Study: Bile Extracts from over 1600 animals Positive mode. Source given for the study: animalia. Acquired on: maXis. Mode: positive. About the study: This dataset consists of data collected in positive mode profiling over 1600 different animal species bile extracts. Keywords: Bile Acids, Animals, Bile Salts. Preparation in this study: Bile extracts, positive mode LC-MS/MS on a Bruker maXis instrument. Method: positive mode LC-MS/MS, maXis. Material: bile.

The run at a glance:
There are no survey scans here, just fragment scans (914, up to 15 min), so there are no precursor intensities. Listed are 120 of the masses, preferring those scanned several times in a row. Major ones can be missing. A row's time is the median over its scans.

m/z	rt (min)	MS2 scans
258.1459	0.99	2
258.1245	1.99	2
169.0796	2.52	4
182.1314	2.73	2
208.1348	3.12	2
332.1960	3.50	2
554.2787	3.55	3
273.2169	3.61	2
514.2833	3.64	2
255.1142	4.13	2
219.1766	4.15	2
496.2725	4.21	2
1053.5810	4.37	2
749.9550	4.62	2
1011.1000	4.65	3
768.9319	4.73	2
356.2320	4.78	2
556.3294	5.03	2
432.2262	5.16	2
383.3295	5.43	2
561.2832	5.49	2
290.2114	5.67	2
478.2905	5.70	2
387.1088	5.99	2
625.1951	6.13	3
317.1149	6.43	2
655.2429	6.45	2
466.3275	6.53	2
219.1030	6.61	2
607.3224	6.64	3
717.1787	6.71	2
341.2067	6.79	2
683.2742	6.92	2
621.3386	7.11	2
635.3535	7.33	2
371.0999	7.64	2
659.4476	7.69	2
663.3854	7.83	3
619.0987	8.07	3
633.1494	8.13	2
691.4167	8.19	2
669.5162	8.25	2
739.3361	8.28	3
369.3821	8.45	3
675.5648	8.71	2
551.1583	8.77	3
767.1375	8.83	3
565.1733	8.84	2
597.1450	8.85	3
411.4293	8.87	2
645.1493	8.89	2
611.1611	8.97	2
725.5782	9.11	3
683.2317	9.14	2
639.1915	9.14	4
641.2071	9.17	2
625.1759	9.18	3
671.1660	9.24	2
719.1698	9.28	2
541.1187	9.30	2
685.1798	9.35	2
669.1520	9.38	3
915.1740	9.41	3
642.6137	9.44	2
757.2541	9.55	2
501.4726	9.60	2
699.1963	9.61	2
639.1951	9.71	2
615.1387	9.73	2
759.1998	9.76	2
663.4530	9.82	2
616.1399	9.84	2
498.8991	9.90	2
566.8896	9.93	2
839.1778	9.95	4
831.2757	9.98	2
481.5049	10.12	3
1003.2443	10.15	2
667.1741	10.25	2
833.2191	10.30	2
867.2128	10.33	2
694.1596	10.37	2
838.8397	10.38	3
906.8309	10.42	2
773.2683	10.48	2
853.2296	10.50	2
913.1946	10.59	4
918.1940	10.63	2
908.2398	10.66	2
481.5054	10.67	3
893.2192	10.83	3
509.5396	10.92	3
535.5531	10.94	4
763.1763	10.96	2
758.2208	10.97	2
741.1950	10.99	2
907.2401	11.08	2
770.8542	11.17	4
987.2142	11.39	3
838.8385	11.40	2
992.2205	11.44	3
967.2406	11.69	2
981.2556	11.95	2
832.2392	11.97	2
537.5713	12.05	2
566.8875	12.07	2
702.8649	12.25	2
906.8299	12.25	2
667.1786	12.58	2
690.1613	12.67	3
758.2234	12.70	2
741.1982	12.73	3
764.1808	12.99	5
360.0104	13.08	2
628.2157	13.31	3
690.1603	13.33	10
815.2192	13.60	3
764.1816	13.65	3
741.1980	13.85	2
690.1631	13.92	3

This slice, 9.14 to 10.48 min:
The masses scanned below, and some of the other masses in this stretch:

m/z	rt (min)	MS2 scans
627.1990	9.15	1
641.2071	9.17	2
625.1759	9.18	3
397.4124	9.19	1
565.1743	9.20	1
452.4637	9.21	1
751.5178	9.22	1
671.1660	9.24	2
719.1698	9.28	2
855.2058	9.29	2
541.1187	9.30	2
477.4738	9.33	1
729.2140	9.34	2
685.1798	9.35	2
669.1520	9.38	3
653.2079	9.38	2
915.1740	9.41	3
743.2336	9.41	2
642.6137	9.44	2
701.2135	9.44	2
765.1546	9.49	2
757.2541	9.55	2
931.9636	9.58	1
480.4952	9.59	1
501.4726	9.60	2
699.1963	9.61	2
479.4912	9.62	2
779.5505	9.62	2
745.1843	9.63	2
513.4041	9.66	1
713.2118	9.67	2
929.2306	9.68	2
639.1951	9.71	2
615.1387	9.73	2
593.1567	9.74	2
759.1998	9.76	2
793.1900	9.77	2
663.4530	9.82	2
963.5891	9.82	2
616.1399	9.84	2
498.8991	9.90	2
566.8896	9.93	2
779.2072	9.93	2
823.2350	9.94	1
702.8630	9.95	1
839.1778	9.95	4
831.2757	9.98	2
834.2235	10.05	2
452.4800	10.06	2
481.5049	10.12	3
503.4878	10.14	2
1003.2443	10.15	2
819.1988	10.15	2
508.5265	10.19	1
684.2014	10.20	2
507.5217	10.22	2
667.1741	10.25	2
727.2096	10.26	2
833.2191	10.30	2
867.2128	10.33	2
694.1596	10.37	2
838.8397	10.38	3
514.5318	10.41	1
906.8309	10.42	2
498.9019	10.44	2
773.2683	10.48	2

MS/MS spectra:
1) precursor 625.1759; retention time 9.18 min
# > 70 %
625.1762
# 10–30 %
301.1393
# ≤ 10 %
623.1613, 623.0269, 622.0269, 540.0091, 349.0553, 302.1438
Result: Composition C28H33O16+; not identified further. A better scan would help confirm this.

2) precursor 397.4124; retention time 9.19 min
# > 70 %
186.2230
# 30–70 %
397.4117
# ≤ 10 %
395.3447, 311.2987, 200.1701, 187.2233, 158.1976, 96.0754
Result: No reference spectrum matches. Tentative formulas, best first: C25H53N2O+, score 0.17.

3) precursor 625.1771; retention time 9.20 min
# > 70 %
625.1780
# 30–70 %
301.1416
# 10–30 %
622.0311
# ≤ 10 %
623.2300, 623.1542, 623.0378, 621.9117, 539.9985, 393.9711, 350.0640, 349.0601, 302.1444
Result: Composition C28H33O16+; not identified further. A better scan would help confirm this.
Annotated peaks: 625.1780 = precursor; 349.0601 = C9H17O14+; 301.1416 = C18H21O4+

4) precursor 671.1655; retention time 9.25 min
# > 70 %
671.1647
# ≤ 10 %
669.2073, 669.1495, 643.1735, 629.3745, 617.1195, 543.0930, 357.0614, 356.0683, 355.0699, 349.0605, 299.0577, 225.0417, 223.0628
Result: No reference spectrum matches. Formula: undetermined. Losses from the precursor: CO to 643.1735.

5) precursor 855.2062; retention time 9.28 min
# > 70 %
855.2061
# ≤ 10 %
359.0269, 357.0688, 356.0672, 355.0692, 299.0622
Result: Reads as siloxane background ion.

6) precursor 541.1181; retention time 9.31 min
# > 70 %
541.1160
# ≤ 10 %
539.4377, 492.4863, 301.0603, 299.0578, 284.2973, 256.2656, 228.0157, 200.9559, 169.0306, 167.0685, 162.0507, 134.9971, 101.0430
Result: Reads as siloxane background ion. A better scan would help confirm this.

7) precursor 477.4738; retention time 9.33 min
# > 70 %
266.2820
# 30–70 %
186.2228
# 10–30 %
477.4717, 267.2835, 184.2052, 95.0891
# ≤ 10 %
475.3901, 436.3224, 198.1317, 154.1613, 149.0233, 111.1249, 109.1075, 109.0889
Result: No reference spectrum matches. Tentative formulas, best first: C31H61N2O+, score 0.14.

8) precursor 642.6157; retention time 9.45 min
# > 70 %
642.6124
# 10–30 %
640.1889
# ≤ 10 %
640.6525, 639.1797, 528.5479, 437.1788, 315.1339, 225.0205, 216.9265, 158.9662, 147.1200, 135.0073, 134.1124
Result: Ion formula probably C43H80NO2+.

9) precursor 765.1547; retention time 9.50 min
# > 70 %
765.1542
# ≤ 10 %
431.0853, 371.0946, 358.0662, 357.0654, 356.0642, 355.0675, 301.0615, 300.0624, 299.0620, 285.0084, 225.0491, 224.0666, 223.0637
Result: Reads as siloxane background ion. A better scan would help confirm this.

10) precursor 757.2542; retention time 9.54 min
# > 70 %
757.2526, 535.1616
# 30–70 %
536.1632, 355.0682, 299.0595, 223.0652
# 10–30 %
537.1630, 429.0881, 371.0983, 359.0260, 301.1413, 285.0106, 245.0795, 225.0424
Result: Reads as siloxane background ion.

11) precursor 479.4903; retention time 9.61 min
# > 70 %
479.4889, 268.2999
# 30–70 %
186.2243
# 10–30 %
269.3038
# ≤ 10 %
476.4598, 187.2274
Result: Ion C31H63N2O+, likely [M+H]+ of C31H62N2O; structure open. A better scan would help confirm this.
Candidates for C31H62N2O [M+H]+, with the chance of each: 0.17 CCCCCCCCC=CCCCCCCCCNC(=O)NCCCCCCCCCCCC (in silico); 0.83 other
Annotated peaks: 479.4889 = precursor; 268.2999 = C18H38N+

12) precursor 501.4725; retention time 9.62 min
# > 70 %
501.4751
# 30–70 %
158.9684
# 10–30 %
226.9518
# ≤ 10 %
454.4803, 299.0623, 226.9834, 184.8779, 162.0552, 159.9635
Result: Elutes with scan 11, and together they fit one molecule, C31H62N2O, as [M+H]+ there and [M+Na]+ here. That would make the ion C31H62N2NaO+.

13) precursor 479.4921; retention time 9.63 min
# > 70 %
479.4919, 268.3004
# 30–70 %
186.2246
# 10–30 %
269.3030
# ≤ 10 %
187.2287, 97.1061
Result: Ion C31H63N2O+, likely [M+H]+ of C31H62N2O; structure open. A better scan would help confirm this.
Candidates for C31H62N2O [M+H]+, with the chance of each: 0.15 CCCCCCCCC=CCCCCCCCCNC(=O)NCCCCCCCCCCCC (in silico); 0.85 other
Annotated peaks: 479.4919 = precursor; 268.3004 = C18H38N+

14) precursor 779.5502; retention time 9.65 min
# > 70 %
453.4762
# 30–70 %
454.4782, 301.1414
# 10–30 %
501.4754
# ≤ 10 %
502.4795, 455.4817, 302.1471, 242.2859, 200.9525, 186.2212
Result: Ion formula probably C45H80O8P+. Another ion of the same compound would help confirm this.

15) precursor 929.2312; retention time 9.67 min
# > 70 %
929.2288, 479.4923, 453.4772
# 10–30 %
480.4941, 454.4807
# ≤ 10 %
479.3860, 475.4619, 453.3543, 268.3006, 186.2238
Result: Reads as siloxane background ion. A better scan would help confirm this.

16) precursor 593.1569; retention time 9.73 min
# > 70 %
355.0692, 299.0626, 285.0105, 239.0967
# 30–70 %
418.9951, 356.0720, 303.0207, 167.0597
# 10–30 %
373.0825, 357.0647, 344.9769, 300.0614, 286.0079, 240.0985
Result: Reads as siloxane background ion.

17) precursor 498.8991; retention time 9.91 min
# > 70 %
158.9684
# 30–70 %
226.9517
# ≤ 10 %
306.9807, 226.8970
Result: Reads as salt cluster ion. A better scan would help confirm this.

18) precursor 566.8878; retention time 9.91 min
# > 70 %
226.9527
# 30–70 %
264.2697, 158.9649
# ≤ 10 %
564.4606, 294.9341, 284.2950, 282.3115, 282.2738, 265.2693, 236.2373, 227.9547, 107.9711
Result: Reads as salt cluster ion. A better scan would help confirm this.

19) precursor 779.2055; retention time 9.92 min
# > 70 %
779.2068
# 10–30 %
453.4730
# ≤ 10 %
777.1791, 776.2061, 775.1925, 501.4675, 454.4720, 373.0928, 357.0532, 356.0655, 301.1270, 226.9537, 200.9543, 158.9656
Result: Reads as siloxane background ion. A better scan would help confirm this.

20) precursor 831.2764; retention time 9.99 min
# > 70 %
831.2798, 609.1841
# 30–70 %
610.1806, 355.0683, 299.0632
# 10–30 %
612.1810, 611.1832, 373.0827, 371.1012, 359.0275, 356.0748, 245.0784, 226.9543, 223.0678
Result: Reads as siloxane background ion.

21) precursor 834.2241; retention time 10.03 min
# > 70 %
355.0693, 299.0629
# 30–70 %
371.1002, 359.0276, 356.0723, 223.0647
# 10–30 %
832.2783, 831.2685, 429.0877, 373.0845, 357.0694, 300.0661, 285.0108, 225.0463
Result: Reads as siloxane background ion.

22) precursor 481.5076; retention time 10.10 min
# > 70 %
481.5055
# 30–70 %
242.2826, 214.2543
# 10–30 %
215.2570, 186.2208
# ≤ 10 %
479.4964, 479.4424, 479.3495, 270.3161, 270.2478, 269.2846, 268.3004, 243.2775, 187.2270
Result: Ion C31H65N2O+, likely [M+H]+ of C31H64N2O; structure open.
Candidates for C31H64N2O [M+H]+, with the chance of each: 0.21 1-dodecyl-3-octadecylurea, CCCCCCCCCCCCCCCCCCNC(=O)NCCCCCCCCCCCC; 0.17 CCCCCCCCCCCCCCCCNC(=O)NCCCCCCCCCCCCCC (in silico); 0.62 other
Annotated peaks: 481.5055 = precursor; 270.3161 = C18H40N+; 269.2846 = C18H37O+; 268.3004 = C18H38N+; 243.2775 = C15H35N2+; 242.2826 = C16H36N+; 214.2543 = C14H32N+; 186.2208 = C12H28N+

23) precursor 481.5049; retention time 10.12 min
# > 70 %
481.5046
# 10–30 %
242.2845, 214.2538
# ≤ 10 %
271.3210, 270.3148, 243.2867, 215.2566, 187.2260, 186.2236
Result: Ion C31H65N2O+, likely [M+H]+ of C31H64N2O; structure open.
Candidates for C31H64N2O [M+H]+, with the chance of each: 0.21 1-dodecyl-3-octadecylurea, CCCCCCCCCCCCCCCCCCNC(=O)NCCCCCCCCCCCC; 0.17 CCCCCCCCCCCCCCCCNC(=O)NCCCCCCCCCCCCCC (in silico); 0.62 other
Annotated peaks: 481.5046 = precursor; 270.3148 = C18H40N+; 242.2845 = C16H36N+; 214.2538 = C14H32N+

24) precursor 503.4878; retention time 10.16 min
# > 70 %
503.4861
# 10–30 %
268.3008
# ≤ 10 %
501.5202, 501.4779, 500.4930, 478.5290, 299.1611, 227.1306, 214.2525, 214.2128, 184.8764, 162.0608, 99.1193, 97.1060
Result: Appears at about the same time as scan 22, and the two masses fit one molecule, C31H64N2O, as [M+H]+ there and [M+Na]+ here. That would make the ion C31H64N2NaO+.
Annotated peaks: 503.4861 = precursor; 268.3008 = C18H38N+; 214.2525 = C14H32N+

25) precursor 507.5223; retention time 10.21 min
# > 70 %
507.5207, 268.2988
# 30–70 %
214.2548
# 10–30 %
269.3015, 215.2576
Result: Composition C33H67N2O+; not identified further. A better scan would help confirm this.
Annotated peaks: 507.5207 = precursor; 268.2988 = C18H38N+

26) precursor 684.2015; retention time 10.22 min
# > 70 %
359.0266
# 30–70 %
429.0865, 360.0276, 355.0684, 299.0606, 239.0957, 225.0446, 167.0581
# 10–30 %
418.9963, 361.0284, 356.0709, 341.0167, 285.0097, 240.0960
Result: Reads as siloxane background ion.

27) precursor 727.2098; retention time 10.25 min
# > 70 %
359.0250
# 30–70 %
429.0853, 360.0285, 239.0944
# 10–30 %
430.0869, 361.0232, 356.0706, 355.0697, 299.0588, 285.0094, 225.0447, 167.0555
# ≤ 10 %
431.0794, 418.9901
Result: Reads as siloxane background ion.

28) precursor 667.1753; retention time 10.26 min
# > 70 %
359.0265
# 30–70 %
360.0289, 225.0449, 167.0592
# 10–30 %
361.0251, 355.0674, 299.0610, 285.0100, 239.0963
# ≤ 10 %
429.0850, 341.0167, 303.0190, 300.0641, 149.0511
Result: Reads as siloxane background ion.

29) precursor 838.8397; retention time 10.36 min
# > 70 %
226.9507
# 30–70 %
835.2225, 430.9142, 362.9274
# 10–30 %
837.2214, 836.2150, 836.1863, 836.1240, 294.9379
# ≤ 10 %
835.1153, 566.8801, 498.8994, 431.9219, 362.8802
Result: Reads as salt cluster ion. A better scan would help confirm this.

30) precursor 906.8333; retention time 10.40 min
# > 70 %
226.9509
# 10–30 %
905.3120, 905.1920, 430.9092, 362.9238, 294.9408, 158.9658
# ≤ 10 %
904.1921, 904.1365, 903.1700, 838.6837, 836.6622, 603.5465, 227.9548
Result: Reads as salt cluster ion (C13H9O22F6Na12+). A better scan would help confirm this.

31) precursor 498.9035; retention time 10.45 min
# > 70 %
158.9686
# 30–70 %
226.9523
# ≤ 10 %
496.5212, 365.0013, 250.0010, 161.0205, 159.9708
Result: Reads as salt cluster ion.

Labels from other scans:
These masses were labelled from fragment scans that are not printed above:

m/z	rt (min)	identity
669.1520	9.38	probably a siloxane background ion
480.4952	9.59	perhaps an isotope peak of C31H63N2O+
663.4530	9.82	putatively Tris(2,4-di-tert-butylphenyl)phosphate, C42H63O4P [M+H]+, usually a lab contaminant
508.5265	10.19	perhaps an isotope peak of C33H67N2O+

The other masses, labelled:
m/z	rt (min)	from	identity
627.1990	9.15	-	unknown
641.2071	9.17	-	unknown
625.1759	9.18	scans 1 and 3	probably C28H33O16+
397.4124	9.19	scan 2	unknown
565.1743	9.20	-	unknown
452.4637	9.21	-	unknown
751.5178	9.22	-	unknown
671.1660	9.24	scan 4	unknown
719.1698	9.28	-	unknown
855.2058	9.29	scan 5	probably a siloxane background ion
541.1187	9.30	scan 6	probably a siloxane background ion
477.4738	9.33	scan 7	unknown
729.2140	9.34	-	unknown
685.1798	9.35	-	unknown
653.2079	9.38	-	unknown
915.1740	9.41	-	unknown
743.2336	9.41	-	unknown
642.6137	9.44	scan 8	tentatively C43H80NO2+
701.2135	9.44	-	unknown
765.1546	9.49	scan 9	probably a siloxane background ion
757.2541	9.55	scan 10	probably a siloxane background ion
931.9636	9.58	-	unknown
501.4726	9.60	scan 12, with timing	probably [M+Na]+ of the molecule that gives 479.4912 (C31H62N2O)
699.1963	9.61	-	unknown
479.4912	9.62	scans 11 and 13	probably C31H62N2O [M+H]+
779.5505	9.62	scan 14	tentatively C45H80O8P+
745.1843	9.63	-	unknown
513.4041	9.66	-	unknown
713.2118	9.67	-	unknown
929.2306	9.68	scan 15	probably a siloxane background ion
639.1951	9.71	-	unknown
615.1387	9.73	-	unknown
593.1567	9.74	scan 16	probably a siloxane background ion
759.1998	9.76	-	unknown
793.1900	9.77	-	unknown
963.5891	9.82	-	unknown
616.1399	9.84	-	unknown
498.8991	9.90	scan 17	probably a salt cluster ion
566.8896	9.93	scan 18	probably a salt cluster ion
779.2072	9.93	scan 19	probably a siloxane background ion
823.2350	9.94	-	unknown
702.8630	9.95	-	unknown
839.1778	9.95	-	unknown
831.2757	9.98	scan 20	probably a siloxane background ion
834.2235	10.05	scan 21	probably a siloxane background ion
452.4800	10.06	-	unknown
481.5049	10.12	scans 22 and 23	probably C31H64N2O [M+H]+
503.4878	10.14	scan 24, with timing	probably [M+Na]+ of the molecule that gives 481.5049 (C31H64N2O)
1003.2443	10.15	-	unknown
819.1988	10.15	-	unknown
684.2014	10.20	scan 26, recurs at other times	probably a siloxane background ion (perhaps background, or a peak's tail)
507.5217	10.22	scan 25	probably C33H67N2O+
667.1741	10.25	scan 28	probably a siloxane background ion
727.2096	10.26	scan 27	probably a siloxane background ion
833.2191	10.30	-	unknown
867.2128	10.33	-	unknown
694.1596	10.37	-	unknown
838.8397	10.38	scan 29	probably a salt cluster ion
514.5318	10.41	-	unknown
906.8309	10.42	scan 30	probably a salt cluster ion
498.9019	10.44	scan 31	probably a salt cluster ion
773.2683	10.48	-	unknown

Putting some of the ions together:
- At 9.62 min, 2 masses probably come from one molecule, C31H62N2O: 479.4912 [M+H]+ and 501.4726 [M+Na]+.
- At 10.12 min, 2 masses probably come from one molecule, C31H64N2O: 481.5049 [M+H]+ and 503.4878 [M+Na]+.